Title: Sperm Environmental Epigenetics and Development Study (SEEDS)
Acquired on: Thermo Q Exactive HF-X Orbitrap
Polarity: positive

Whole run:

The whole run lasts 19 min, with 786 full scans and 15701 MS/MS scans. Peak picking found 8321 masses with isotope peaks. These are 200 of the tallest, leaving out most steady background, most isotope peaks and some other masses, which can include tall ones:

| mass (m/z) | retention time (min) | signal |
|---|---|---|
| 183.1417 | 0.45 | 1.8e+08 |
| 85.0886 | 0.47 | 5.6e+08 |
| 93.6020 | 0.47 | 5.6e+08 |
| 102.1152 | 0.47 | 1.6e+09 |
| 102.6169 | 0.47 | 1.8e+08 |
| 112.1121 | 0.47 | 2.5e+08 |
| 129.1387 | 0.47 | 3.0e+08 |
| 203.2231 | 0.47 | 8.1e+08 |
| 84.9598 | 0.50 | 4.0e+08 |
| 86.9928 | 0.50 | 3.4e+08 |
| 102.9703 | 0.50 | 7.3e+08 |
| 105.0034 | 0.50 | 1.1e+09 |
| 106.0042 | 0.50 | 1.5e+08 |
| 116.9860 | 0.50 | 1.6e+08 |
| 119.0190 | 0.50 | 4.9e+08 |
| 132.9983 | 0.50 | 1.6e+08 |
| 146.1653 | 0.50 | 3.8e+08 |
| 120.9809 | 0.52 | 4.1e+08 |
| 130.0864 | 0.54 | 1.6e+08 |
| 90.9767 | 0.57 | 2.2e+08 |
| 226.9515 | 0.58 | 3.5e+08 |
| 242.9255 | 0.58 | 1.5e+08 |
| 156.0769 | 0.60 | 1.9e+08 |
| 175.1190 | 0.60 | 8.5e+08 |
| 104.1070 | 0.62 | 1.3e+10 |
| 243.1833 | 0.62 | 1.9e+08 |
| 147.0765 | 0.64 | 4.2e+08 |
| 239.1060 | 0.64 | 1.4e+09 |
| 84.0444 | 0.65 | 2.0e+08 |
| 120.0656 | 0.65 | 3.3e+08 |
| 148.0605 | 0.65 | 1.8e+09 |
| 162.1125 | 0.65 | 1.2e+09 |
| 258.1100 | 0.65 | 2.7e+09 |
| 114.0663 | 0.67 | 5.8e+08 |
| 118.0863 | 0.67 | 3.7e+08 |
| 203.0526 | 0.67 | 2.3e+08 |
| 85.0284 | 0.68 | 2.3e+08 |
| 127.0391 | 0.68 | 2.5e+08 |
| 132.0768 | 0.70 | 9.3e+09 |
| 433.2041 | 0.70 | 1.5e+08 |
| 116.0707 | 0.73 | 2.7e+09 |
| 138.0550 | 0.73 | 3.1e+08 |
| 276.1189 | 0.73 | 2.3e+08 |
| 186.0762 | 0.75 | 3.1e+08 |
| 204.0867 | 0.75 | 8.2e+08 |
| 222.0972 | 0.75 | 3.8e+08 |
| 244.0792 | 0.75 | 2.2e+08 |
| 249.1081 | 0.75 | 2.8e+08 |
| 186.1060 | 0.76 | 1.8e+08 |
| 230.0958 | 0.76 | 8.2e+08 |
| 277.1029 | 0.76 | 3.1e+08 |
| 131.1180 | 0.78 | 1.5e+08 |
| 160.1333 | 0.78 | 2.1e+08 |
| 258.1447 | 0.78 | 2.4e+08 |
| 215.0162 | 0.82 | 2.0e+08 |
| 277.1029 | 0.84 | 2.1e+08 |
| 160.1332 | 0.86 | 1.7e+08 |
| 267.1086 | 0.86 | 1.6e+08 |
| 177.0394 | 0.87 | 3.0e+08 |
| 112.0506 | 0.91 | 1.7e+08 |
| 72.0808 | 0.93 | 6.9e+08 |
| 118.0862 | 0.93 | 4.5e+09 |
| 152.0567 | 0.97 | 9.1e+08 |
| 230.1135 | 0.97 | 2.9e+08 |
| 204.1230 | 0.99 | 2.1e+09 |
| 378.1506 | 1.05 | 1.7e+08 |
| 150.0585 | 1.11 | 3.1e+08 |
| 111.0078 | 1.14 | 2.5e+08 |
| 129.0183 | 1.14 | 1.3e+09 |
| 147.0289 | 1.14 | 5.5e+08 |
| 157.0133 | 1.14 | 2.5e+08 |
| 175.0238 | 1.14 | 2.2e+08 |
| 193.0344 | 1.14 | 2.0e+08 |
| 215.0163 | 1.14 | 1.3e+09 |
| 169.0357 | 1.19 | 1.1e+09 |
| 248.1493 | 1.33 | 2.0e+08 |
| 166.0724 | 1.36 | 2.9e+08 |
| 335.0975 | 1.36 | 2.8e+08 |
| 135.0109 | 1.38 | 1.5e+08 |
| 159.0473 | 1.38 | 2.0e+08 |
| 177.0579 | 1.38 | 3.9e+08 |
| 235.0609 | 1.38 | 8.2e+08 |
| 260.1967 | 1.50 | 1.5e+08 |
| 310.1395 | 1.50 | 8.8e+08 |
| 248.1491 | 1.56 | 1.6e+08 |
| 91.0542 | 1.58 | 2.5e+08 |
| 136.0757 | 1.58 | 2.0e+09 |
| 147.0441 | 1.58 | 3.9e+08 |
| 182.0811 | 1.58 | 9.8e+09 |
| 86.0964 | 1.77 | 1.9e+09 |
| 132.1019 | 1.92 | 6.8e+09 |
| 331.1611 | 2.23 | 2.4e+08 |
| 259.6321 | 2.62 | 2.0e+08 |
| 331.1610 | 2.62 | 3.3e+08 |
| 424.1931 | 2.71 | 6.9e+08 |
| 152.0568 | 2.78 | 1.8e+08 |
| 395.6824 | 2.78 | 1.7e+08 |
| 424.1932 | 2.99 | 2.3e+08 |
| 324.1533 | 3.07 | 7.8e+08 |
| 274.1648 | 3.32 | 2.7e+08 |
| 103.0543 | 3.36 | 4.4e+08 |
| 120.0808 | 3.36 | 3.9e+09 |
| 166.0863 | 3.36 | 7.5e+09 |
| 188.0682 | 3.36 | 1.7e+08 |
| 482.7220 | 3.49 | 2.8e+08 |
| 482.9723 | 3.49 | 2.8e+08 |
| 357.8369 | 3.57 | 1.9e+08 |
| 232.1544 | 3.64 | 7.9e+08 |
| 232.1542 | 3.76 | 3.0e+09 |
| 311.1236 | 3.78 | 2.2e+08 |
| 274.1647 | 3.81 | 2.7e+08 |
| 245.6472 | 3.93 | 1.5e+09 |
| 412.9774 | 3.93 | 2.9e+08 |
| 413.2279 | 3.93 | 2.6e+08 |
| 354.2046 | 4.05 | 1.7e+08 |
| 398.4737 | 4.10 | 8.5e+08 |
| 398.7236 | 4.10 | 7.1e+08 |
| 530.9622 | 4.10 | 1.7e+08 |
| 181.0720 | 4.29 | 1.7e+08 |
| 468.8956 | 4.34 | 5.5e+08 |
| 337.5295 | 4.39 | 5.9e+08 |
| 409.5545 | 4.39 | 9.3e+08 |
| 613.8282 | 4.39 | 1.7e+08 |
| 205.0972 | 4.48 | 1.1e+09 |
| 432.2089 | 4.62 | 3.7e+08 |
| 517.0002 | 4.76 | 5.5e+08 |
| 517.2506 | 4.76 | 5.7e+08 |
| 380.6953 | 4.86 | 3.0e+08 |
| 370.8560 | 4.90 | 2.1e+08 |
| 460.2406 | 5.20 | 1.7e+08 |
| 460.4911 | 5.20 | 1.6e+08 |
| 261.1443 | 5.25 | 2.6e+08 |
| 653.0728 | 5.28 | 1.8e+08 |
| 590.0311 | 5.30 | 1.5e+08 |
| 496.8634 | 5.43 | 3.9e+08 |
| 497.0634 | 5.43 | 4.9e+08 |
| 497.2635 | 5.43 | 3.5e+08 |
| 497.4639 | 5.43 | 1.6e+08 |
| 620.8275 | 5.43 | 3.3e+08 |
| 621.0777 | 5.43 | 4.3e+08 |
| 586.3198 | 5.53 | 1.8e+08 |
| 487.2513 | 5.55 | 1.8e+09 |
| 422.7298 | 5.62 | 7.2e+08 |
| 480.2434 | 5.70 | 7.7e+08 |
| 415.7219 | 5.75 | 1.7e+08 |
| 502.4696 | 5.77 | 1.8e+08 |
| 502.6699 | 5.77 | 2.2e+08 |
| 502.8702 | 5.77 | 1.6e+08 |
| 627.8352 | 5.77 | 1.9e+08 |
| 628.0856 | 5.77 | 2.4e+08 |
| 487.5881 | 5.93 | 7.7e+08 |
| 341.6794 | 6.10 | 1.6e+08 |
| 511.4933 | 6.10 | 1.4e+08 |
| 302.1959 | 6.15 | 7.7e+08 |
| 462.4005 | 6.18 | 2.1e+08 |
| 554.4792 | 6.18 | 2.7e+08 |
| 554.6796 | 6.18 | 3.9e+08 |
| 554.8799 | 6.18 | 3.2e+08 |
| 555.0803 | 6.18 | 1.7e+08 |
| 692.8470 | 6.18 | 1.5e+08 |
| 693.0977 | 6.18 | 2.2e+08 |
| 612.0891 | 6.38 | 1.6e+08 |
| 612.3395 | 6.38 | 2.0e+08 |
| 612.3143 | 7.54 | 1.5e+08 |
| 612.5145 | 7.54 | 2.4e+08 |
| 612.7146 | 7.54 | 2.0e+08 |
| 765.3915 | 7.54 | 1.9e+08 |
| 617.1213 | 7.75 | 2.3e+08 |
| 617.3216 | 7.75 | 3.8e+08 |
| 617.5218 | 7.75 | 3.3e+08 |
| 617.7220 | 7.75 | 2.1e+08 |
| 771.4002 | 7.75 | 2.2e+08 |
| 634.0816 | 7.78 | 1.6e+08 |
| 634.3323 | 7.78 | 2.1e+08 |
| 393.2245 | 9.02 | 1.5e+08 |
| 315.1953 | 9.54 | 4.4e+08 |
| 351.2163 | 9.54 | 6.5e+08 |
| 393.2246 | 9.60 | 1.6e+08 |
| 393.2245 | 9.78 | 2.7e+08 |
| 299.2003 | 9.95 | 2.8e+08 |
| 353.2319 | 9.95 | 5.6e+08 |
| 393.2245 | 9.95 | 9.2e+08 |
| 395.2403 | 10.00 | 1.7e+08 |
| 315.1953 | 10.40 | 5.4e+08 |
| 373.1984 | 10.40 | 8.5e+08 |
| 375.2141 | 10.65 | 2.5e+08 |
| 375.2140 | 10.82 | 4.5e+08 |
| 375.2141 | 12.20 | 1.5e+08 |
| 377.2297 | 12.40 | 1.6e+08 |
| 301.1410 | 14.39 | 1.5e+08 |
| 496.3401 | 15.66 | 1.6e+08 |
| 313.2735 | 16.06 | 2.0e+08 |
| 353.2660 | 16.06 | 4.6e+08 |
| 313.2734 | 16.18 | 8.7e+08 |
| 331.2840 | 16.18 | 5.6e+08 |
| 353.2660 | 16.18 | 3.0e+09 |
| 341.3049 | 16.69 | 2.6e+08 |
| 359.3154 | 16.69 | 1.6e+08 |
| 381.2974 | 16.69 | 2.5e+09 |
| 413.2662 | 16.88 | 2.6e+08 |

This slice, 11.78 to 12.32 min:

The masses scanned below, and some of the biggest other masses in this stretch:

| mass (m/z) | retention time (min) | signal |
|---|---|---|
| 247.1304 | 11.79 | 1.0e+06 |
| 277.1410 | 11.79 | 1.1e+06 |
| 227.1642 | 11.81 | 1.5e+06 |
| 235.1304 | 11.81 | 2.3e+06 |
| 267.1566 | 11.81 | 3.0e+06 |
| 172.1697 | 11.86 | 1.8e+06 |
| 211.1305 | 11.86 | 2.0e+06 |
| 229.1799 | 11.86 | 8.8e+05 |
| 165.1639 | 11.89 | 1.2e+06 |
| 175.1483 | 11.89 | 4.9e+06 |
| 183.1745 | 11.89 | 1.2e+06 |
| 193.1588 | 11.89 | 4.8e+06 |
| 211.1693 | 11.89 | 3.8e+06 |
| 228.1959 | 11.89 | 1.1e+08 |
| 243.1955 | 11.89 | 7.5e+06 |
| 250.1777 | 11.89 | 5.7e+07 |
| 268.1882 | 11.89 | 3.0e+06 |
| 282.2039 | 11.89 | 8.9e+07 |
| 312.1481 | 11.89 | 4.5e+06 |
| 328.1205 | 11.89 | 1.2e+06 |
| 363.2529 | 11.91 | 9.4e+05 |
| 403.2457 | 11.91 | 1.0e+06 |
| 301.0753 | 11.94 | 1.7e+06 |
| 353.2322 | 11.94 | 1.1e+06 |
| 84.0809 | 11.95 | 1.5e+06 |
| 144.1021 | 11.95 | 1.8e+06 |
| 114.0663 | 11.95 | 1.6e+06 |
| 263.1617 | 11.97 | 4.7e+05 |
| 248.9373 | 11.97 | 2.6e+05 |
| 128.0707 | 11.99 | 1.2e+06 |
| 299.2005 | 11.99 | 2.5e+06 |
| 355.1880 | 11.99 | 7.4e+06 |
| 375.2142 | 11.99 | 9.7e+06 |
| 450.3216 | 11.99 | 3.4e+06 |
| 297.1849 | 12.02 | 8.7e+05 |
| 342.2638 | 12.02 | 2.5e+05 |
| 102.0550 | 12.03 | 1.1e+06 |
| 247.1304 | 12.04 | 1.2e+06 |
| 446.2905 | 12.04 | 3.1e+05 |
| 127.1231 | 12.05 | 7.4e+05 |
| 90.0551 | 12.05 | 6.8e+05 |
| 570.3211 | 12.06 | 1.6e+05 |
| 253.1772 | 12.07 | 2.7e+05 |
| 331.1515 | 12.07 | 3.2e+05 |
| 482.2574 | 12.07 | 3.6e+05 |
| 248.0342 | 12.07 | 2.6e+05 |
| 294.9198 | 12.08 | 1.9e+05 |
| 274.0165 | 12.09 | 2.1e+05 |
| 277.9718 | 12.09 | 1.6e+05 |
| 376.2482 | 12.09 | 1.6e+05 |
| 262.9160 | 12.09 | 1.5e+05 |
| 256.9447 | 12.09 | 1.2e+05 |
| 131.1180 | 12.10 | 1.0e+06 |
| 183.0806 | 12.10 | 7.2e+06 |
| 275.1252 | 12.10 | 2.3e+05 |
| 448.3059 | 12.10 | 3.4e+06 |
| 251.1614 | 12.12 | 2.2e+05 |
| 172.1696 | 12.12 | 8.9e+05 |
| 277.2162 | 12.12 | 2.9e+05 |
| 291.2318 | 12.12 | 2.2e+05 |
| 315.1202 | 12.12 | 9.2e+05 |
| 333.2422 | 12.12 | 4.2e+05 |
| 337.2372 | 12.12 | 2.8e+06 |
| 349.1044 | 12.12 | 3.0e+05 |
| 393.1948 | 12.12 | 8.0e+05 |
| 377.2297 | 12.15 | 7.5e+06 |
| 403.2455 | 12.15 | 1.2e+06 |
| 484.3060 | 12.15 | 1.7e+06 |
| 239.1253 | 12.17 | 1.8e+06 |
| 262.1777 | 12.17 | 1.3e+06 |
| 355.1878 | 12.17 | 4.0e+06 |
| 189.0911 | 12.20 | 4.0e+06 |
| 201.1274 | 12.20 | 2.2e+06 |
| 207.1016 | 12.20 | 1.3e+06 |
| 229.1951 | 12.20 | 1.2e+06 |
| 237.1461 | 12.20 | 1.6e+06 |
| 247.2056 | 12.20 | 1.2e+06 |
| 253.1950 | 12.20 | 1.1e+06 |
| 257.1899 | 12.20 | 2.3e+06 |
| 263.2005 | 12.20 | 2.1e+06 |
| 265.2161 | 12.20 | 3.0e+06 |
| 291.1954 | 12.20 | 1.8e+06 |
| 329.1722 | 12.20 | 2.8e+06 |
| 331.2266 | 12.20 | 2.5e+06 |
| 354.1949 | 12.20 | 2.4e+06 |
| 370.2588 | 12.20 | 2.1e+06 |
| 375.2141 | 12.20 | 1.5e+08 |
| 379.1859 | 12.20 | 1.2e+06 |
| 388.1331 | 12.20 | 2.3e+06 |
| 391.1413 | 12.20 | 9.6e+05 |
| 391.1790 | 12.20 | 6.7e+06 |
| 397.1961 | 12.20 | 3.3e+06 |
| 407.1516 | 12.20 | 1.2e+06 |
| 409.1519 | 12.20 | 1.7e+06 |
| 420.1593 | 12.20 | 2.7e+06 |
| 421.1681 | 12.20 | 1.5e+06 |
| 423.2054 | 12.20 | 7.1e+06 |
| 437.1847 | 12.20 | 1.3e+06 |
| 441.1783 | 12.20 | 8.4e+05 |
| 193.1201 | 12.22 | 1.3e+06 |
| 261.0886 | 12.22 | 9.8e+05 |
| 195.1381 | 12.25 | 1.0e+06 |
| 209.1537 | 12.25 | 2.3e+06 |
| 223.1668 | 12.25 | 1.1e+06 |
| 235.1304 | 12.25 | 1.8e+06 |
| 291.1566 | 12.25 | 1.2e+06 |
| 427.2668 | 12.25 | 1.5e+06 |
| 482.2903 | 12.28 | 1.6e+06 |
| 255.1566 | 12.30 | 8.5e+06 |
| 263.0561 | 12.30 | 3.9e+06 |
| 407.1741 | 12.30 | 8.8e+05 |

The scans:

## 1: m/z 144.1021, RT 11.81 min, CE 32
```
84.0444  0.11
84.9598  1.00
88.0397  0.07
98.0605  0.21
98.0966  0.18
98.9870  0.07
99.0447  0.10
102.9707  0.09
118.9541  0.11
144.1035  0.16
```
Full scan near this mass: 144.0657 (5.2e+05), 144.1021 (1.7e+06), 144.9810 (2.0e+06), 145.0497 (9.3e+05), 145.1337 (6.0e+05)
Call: Composition C7H14NO2+; not identified further. Much of the strong signal is not assigned to this ion.

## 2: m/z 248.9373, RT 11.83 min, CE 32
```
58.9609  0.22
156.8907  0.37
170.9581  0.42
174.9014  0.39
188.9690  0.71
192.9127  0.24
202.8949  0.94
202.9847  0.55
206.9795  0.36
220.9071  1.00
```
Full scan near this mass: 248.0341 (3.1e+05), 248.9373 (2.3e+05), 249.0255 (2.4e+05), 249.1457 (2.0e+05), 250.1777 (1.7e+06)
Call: Reads as inorganic or metal-containing ion. The spectrum may be mixed.

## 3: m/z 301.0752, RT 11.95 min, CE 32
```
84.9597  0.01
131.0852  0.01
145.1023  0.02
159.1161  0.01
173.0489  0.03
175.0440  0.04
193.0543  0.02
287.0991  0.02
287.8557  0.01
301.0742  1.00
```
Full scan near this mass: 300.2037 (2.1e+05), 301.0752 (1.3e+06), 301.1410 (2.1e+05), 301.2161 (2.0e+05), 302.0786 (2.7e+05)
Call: Tentative composition C18H15NaOP+. This ion alone may not settle the call.

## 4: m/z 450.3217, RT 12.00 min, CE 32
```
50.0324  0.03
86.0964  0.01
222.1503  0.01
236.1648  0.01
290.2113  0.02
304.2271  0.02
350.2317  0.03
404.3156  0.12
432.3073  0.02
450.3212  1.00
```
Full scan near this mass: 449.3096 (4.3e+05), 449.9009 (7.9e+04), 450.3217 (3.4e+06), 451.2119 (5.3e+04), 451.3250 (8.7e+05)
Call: Composition C26H44NO5+; not identified further.
Peak formulas, by exact mass: m/z 86.0964 C5H12N+ | m/z 236.1648 C14H22NO2+ | m/z 290.2113 C18H28NO2+ | m/z 304.2271 C19H30NO2+ | m/z 350.2317 C20H32NO4+ | m/z 404.3156 C25H42NO3+ | m/z 450.3212 C26H44NO5+ (precursor)

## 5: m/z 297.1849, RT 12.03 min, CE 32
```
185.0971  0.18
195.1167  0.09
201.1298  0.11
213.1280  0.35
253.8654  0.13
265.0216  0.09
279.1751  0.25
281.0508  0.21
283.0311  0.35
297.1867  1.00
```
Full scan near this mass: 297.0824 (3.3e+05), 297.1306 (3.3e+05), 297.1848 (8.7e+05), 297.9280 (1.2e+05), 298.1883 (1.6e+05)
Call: Composition C20H25O2+; not identified further. A better scan would help confirm this. The spectrum may be mixed.
Peak formulas, by exact mass: m/z 185.0971 C13H13O+ | m/z 195.1167 C15H15+ | m/z 213.1280 C15H17O+ | m/z 279.1751 C20H23O+ | m/z 297.1867 C20H25O2+ (precursor)
Ranked candidates for C20H26O3 [M+H-H2O]+: CCCCCC=CC=C1C(=O)C=CC1CC=CCC=CC(=O)O, p=0.11 | other, p=0.89

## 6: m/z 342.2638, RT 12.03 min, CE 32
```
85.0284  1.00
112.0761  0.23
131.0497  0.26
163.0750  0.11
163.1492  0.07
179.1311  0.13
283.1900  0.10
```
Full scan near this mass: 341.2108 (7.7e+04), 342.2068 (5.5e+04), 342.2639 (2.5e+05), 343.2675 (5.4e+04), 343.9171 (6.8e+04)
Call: Composition C19H36NO4+; not identified further.
Peak formulas, by exact mass: m/z 85.0284 C4H5O2+ | m/z 112.0761 C6H10NO+ | m/z 131.0497 C9H7O+ | m/z 163.0750 C10H11O2+ | m/z 163.1492 C12H19+ | m/z 179.1311 C11H17NO+• | m/z 283.1900 C16H27O4+

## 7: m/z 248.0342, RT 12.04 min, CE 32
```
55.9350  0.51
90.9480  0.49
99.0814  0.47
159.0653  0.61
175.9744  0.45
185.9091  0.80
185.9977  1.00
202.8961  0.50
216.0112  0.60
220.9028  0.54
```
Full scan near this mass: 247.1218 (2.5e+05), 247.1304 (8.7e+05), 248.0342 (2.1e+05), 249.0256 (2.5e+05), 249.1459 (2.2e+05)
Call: Reads as inorganic or metal-containing ion. The spectrum may be mixed.

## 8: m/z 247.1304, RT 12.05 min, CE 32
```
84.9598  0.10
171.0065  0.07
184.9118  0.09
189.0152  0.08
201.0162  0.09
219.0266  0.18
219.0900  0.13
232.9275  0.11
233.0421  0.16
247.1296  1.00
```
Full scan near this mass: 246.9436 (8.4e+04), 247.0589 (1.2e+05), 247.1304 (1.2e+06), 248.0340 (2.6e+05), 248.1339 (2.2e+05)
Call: Not annotated.

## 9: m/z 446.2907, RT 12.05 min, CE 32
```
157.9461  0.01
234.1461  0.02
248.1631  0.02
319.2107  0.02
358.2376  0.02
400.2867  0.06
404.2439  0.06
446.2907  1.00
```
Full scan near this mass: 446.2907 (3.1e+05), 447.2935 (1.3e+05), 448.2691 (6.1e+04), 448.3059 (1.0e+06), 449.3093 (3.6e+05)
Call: Composition C26H40NO5+; not identified further. A better scan would help confirm this.

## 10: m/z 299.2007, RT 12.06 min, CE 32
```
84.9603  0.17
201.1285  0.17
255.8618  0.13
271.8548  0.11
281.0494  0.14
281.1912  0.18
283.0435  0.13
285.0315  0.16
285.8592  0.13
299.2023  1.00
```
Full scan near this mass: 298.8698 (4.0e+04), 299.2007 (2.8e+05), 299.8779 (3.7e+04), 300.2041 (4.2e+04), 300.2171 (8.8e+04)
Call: Tentative composition C20H27O2+.

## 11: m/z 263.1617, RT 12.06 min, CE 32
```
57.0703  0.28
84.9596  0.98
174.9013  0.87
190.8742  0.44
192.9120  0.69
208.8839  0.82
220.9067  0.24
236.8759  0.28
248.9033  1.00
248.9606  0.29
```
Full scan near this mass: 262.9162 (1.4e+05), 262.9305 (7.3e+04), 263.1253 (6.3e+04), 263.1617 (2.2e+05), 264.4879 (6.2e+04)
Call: Reads as inorganic or metal-containing ion. The spectrum may be mixed.

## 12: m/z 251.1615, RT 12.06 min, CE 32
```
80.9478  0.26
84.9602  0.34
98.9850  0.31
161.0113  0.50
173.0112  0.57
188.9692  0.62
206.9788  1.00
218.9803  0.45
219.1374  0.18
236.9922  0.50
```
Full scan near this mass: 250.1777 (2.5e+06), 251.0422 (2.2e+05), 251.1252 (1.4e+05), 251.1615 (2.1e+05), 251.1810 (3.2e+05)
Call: Tentative composition C13H24NaO3+. This ion alone may not settle the call. The spectrum may be mixed.

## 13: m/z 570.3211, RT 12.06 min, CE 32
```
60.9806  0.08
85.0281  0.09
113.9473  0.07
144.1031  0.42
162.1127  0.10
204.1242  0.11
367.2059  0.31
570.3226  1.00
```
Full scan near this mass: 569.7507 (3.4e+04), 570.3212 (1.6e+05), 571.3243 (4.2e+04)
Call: Low-mass fragments fit 162.1127 C7H16NO3+, 85.0281 C4H5O2+.

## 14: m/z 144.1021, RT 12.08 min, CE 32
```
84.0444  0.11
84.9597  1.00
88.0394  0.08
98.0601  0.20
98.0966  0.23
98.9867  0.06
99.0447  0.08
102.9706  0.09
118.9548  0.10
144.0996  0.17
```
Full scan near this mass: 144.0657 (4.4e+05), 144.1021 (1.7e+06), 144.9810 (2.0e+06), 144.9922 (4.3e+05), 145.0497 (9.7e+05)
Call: Composition C7H14NO2+; not identified further.

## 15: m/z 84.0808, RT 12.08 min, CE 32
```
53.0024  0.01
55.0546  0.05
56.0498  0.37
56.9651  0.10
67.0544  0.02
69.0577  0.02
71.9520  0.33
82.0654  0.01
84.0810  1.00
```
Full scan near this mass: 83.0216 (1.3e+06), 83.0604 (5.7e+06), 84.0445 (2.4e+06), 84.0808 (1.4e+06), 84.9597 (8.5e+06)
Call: Composition C5H10N+; not identified further. A better scan would help confirm this. The spectrum may be mixed.

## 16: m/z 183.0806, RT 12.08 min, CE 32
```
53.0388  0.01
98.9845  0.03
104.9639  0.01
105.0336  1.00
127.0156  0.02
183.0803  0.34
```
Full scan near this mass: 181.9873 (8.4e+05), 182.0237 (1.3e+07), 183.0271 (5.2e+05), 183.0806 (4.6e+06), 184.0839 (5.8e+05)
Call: [M+H]+ of C13H10O, probably Benzophenone, O=C(c1ccccc1)c1ccccc1. Class: Benzene and substituted derivatives.
Peak formulas, by exact mass: m/z 105.0336 C7H5O+ benzoyl | m/z 183.0803 C13H11O+ (precursor)
Ranked candidates for C13H10O [M+H]+: Benzophenone, O=C(c1ccccc1)c1ccccc1, p=0.82 | 1-phenylhepta-3,5-diyn-1-one, CC#CC#CCC(=O)c1ccccc1, p=0.04 | other, p=0.14

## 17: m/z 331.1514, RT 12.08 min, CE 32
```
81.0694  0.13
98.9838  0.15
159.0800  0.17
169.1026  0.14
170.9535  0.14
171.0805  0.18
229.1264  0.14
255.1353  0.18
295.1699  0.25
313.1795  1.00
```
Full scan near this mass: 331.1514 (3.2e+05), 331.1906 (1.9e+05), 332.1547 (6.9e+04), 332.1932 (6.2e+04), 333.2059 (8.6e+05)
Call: Low-mass fragments fit 81.0694 C6H9+.

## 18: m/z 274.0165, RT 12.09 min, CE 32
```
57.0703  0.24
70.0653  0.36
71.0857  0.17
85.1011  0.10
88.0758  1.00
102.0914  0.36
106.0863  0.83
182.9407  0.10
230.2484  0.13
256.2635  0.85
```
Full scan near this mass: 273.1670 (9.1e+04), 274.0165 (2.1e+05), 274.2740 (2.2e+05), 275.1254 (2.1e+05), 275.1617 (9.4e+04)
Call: Reads as inorganic or metal-containing ion. A better scan would help confirm this. The spectrum may be mixed.

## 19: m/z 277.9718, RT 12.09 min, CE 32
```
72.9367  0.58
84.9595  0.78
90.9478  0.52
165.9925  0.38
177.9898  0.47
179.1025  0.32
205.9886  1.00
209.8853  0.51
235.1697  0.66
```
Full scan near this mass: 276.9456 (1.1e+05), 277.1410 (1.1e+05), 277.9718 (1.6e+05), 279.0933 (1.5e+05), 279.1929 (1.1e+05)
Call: Reads as inorganic or metal-containing ion. A better scan would help confirm this.

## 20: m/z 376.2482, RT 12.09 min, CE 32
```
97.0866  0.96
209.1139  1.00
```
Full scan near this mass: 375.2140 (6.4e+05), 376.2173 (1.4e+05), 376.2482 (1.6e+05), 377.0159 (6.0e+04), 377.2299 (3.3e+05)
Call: Composition C22H34NO4+; not identified further. A better scan would help confirm this.

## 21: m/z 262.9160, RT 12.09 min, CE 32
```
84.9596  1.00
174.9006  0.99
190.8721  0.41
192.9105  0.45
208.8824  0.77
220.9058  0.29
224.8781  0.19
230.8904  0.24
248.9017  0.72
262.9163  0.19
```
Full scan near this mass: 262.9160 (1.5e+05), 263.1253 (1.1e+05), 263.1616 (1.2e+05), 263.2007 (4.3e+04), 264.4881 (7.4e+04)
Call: Reads as inorganic or metal-containing ion. The spectrum may be mixed.

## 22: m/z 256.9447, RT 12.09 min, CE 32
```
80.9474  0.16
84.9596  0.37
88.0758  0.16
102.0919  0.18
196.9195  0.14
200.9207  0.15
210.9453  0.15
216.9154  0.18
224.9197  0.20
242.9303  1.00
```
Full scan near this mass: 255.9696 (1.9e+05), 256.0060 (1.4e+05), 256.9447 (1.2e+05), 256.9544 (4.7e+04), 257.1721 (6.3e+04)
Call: Reads as inorganic or metal-containing ion. The spectrum may be mixed.

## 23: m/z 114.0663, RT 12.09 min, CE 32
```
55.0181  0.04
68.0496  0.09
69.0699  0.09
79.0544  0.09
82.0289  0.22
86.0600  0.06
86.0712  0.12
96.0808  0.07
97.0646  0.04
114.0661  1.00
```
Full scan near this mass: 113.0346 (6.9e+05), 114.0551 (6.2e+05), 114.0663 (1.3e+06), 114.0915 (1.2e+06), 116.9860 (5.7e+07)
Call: Composition C4H8N3O+; not identified further. The spectrum may be mixed.

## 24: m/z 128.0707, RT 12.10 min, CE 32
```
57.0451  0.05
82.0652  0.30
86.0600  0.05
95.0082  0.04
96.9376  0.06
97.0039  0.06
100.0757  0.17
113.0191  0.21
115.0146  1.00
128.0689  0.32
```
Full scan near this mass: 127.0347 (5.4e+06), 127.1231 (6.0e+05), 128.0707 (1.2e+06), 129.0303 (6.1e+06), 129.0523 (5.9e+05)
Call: Composition C6H10NO2+; not identified further. A better scan would help confirm this. Much of the strong signal is not assigned to this ion.

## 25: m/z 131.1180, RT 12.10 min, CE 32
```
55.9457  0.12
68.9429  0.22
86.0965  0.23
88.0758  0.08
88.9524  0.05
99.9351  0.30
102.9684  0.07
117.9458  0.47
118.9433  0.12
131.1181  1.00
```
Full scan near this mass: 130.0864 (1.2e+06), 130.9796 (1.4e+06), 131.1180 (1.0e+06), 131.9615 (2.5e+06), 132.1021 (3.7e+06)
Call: Reads as inorganic or metal-containing ion. The spectrum may be mixed.

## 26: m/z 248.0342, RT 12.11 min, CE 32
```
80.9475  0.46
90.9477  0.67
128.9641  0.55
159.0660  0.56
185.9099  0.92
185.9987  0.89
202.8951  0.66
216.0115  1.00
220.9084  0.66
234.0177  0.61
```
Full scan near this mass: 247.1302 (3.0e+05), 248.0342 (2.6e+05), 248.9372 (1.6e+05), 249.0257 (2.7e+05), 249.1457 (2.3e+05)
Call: Reads as inorganic or metal-containing ion.

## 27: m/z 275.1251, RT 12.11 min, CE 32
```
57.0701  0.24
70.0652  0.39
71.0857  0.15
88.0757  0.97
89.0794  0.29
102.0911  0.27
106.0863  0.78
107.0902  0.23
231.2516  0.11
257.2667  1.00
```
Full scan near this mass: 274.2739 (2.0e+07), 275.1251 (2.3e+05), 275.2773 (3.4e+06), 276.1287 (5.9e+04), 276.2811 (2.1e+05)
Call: Low-mass fragments fit 106.0863 C4H12NO2+, 102.0911 C5H12NO+, 88.0757 C4H10NO+, 71.0857 C5H11+, 70.0652 C4H8N+, 57.0701 C4H9+. Often a marker: 70.0652 (proline immonium); isomers are possible. The spectrum may be mixed.

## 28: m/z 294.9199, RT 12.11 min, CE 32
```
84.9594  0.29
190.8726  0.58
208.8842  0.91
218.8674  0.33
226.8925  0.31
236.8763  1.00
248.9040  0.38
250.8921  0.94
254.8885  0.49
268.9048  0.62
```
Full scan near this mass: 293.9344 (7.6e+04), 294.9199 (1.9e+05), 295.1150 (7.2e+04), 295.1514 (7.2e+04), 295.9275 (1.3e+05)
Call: Reads as inorganic or metal-containing ion. The spectrum may be mixed.

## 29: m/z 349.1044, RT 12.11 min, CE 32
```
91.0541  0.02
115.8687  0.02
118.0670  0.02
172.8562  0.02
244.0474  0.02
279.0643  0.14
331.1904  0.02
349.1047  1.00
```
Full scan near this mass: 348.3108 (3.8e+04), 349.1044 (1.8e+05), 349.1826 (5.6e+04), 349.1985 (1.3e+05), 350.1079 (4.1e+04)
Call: Low-mass fragments fit 91.0541 C7H7+.

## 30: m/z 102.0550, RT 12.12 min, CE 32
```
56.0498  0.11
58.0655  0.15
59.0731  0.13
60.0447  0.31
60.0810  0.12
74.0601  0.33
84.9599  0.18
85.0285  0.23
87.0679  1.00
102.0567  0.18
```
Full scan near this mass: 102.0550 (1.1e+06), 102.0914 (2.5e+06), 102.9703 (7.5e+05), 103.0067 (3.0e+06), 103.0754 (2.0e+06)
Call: C4H8NO2+; most likely C4H7NO2 as [M+H]+. No structure assigned. The spectrum may be mixed.

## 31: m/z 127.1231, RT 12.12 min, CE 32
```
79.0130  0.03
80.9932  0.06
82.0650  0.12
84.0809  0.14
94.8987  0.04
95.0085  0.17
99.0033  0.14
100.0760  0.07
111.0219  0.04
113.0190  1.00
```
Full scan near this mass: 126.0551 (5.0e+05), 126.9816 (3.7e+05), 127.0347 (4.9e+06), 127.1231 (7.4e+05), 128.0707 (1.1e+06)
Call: Low-mass fragments fit 84.0809 C5H10N+, 82.0650 C5H8N+. The spectrum may be mixed.

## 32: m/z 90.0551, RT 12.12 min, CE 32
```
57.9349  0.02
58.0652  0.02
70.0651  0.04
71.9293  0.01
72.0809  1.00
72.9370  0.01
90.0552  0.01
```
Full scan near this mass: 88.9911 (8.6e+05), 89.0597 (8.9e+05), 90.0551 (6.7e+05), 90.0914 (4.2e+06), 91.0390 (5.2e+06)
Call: Tentative composition C3H8NO2+. Much of the strong signal is not assigned to this ion. The spectrum may be mixed.

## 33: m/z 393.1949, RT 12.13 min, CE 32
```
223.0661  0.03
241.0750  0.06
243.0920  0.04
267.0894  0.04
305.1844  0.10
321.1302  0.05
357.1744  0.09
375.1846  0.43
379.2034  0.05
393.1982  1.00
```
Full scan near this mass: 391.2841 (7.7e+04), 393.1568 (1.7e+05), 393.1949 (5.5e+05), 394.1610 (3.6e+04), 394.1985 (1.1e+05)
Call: Precursor loses H2O to 375.1846, 2 H2O to 357.1744.

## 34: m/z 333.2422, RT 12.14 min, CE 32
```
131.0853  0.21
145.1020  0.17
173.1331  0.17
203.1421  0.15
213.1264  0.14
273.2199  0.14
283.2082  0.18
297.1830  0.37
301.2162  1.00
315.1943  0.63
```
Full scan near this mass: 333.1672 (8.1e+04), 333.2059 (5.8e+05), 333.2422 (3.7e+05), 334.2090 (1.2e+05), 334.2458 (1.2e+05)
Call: Precursor loses CH4O to 301.2162. Low-mass fragments fit 173.1331 C13H17+, 131.0853 C10H11+. The spectrum may be mixed.

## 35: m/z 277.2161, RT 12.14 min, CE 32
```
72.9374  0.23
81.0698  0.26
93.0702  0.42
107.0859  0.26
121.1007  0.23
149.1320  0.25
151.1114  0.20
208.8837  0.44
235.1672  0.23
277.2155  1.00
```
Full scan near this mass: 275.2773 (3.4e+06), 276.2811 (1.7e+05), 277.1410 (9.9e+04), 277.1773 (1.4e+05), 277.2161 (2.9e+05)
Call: Composition C18H29O2+; not identified further. Class: Fatty Acyls. The spectrum may be mixed.
Peak formulas, by exact mass: m/z 81.0698 C6H9+ | m/z 93.0702 C7H9+ | m/z 107.0859 C8H11+ | m/z 121.1007 C9H13+ | m/z 149.1320 C11H17+ | m/z 151.1114 C10H15O+ | m/z 277.2155 C18H29O2+ (precursor)

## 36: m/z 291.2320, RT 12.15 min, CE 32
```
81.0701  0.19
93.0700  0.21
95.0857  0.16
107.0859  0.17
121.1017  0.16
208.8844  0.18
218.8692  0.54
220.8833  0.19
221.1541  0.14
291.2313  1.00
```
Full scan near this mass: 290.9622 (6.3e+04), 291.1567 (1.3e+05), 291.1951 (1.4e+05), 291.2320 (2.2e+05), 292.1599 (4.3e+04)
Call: Composition C19H31O2+; not identified further. The spectrum may be mixed.

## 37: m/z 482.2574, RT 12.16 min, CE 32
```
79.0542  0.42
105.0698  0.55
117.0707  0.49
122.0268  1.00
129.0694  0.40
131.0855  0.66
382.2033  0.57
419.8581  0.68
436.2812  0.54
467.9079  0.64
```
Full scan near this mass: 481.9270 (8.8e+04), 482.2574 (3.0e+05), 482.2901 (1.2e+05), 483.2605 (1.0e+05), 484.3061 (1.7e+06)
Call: C25H40NO6S+; most likely C25H39NO6S as [M+H]+. No structure assigned. A better scan would help confirm this.
Peak formulas, by exact mass: m/z 79.0542 C6H7+ | m/z 105.0698 C8H9+ | m/z 117.0707 C9H9+ | m/z 122.0268 C3H8NO2S+ | m/z 129.0694 C10H9+ | m/z 131.0855 C10H11+ | m/z 436.2812 C25H40O6+•

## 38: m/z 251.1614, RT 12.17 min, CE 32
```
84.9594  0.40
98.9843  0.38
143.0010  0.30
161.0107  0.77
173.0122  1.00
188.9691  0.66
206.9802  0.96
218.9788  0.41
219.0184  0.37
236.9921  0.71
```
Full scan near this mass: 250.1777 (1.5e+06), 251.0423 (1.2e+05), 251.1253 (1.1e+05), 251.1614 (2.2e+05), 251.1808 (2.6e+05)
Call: Tentative composition C13H24NaO3+. This ion alone may not settle the call. The spectrum may be mixed.

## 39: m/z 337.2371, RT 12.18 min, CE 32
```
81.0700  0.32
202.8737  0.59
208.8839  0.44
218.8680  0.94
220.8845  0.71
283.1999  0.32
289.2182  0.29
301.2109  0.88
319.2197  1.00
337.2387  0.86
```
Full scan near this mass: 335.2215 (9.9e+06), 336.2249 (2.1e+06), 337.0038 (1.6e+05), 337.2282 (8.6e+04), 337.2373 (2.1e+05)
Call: C20H33O4+; most likely C20H32O4 as [M+H]+. No structure assigned. Much of the strong signal is not assigned to this ion. The spectrum may be mixed.

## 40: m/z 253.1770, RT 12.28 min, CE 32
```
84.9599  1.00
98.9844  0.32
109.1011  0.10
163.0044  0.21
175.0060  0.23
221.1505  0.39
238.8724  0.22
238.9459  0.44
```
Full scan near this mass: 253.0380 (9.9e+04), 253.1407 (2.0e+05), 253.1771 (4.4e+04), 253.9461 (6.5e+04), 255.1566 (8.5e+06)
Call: Precursor loses CH4O to 221.1505. The spectrum may be mixed.

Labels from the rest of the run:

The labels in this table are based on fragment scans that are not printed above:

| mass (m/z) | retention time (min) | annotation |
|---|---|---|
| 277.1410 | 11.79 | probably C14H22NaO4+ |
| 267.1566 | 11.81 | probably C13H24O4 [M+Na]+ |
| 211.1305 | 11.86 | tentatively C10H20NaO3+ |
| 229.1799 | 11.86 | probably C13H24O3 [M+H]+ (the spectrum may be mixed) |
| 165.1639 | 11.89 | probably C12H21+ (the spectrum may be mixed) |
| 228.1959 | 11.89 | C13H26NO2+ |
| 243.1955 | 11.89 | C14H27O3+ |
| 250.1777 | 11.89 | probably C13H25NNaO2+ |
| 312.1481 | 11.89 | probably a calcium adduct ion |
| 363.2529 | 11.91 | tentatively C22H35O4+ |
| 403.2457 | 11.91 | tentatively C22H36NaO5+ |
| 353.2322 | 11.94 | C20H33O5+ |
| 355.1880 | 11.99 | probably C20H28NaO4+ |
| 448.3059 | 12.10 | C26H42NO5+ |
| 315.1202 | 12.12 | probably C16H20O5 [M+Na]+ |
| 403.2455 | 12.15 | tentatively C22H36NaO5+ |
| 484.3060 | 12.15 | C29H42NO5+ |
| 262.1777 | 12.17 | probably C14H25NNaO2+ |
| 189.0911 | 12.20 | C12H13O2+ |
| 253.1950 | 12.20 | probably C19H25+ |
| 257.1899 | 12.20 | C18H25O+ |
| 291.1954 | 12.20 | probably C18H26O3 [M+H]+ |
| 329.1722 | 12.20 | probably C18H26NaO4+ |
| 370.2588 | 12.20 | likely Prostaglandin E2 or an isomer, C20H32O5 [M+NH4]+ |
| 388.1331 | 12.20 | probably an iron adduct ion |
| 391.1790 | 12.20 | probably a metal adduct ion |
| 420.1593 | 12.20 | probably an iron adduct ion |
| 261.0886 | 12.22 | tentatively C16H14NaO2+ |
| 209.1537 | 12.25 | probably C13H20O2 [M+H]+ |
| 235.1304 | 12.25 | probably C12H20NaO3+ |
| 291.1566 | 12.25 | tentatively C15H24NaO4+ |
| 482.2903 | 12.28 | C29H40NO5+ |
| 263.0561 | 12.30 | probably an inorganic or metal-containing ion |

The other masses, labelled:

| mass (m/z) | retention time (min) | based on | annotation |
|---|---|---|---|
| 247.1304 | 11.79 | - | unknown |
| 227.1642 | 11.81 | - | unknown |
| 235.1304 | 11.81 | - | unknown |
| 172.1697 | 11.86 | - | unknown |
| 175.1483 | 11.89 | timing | probably [M+H-2H2O]+ of the molecule that gives 228.1959 (C13H22O2) |
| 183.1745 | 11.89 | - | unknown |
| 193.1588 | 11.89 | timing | probably [M+H-H2O]+ of the molecule that gives 228.1959 (C13H22O2) |
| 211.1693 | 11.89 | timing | probably [M+H-H2O]+ of the molecule that gives 229.1799 (C13H24O3) |
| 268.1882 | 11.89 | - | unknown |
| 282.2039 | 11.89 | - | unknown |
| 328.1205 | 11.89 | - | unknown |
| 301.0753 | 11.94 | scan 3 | tentatively C18H15NaOP+ |
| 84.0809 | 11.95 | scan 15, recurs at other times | probably C5H10N+ (the spectrum may be mixed) (perhaps background, or a peak's tail) |
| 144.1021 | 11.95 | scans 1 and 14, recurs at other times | probably C7H14NO2+ (the spectrum may be mixed) (perhaps background, or a peak's tail) |
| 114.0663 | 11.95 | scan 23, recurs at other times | probably C4H8N3O+ (the spectrum may be mixed) (perhaps background, or a peak's tail) |
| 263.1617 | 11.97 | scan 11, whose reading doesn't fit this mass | unknown |
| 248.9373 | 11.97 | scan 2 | probably an inorganic or metal-containing ion |
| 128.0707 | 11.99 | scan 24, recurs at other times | probably C6H10NO2+ (the spectrum may be mixed) (perhaps background, or a peak's tail) |
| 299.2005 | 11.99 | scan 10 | tentatively C20H27O2+ |
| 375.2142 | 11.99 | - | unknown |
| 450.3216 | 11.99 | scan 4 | C26H44NO5+ |
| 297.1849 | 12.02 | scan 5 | probably C20H25O2+ (the spectrum may be mixed) |
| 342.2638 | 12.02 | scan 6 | C19H36NO4+ |
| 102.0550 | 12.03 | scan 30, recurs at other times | probably C4H7NO2 [M+H]+ (the spectrum may be mixed) (perhaps background, or a peak's tail) |
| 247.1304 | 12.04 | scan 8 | unknown |
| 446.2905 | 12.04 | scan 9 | probably C26H40NO5+ |
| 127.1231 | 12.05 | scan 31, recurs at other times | unknown (perhaps background, or a peak's tail) |
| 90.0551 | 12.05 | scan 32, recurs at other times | tentatively C3H8NO2+ (the spectrum may be mixed) (perhaps background, or a peak's tail) |
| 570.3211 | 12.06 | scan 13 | unknown |
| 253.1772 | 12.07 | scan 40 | unknown |
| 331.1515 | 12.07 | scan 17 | unknown |
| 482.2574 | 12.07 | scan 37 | probably C25H39NO6S [M+H]+ |
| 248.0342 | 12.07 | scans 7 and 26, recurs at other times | probably an inorganic or metal-containing ion (perhaps background, or a peak's tail) |
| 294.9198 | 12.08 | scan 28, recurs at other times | probably an inorganic or metal-containing ion (perhaps background, or a peak's tail) |
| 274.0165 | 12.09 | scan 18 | probably an inorganic or metal-containing ion |
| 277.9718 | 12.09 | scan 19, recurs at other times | probably an inorganic or metal-containing ion (perhaps background, or a peak's tail) |
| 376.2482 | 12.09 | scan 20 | probably C22H34NO4+ |
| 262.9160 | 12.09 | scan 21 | probably an inorganic or metal-containing ion |
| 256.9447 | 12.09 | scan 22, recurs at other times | probably an inorganic or metal-containing ion (perhaps background, or a peak's tail) |
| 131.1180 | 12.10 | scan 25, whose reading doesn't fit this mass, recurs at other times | unknown (perhaps background, or a peak's tail) |
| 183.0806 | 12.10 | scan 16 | likely Benzophenone, C13H10O [M+H]+, usually a lab contaminant |
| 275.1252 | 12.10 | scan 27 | unknown |
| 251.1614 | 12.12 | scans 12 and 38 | tentatively C13H24NaO3+ (the spectrum may be mixed) |
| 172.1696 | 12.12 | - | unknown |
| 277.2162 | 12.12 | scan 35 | C18H29O2+ (the spectrum may be mixed) |
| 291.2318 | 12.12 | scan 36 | probably C19H31O2+ (the spectrum may be mixed) |
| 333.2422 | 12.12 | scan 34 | unknown |
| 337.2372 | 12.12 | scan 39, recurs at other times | probably C20H32O4 [M+H]+ (the spectrum may be mixed) (perhaps background, or a peak's tail) |
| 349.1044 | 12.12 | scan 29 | unknown |
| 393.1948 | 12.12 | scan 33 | unknown |
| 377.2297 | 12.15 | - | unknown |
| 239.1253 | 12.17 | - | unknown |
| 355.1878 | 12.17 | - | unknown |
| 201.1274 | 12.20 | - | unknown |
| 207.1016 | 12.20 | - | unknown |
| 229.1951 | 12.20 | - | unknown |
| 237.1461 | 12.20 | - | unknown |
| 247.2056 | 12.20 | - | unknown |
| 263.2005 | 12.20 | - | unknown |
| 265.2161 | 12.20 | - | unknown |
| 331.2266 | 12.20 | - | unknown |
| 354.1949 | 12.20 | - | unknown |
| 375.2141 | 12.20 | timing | probably [M+Na]+ of the molecule that gives 370.2588 (likely Prostaglandin E2 or an isomer) |
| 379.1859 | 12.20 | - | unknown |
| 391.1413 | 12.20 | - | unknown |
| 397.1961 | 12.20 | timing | probably [M+2Na-H]+ of the molecule that gives 370.2588 (likely Prostaglandin E2 or an isomer) |
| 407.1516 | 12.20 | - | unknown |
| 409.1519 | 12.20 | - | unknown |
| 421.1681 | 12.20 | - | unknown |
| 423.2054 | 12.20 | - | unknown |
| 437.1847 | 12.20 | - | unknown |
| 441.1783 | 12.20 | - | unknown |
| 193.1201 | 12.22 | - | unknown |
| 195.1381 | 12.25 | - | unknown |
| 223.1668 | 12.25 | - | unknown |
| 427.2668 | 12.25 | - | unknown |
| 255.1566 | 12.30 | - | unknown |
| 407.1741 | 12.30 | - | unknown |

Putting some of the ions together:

- At 11.86 min, 2 masses probably come from one molecule, C13H24O3: 229.1799 [M+H]+ and 211.1693 [M+H-H2O]+.
- At 11.89 min, 3 masses probably come from one molecule, C13H22O2: 228.1959 [M+NH4]+, 193.1588 [M+H-H2O]+ and 175.1483 [M+H-2H2O]+.
- At 12.20 min, 3 masses probably come from one molecule, likely Prostaglandin E2 or an isomer (C20H32O5): 370.2588 [M+NH4]+, 375.2141 [M+Na]+ and 397.1961 [M+2Na-H]+.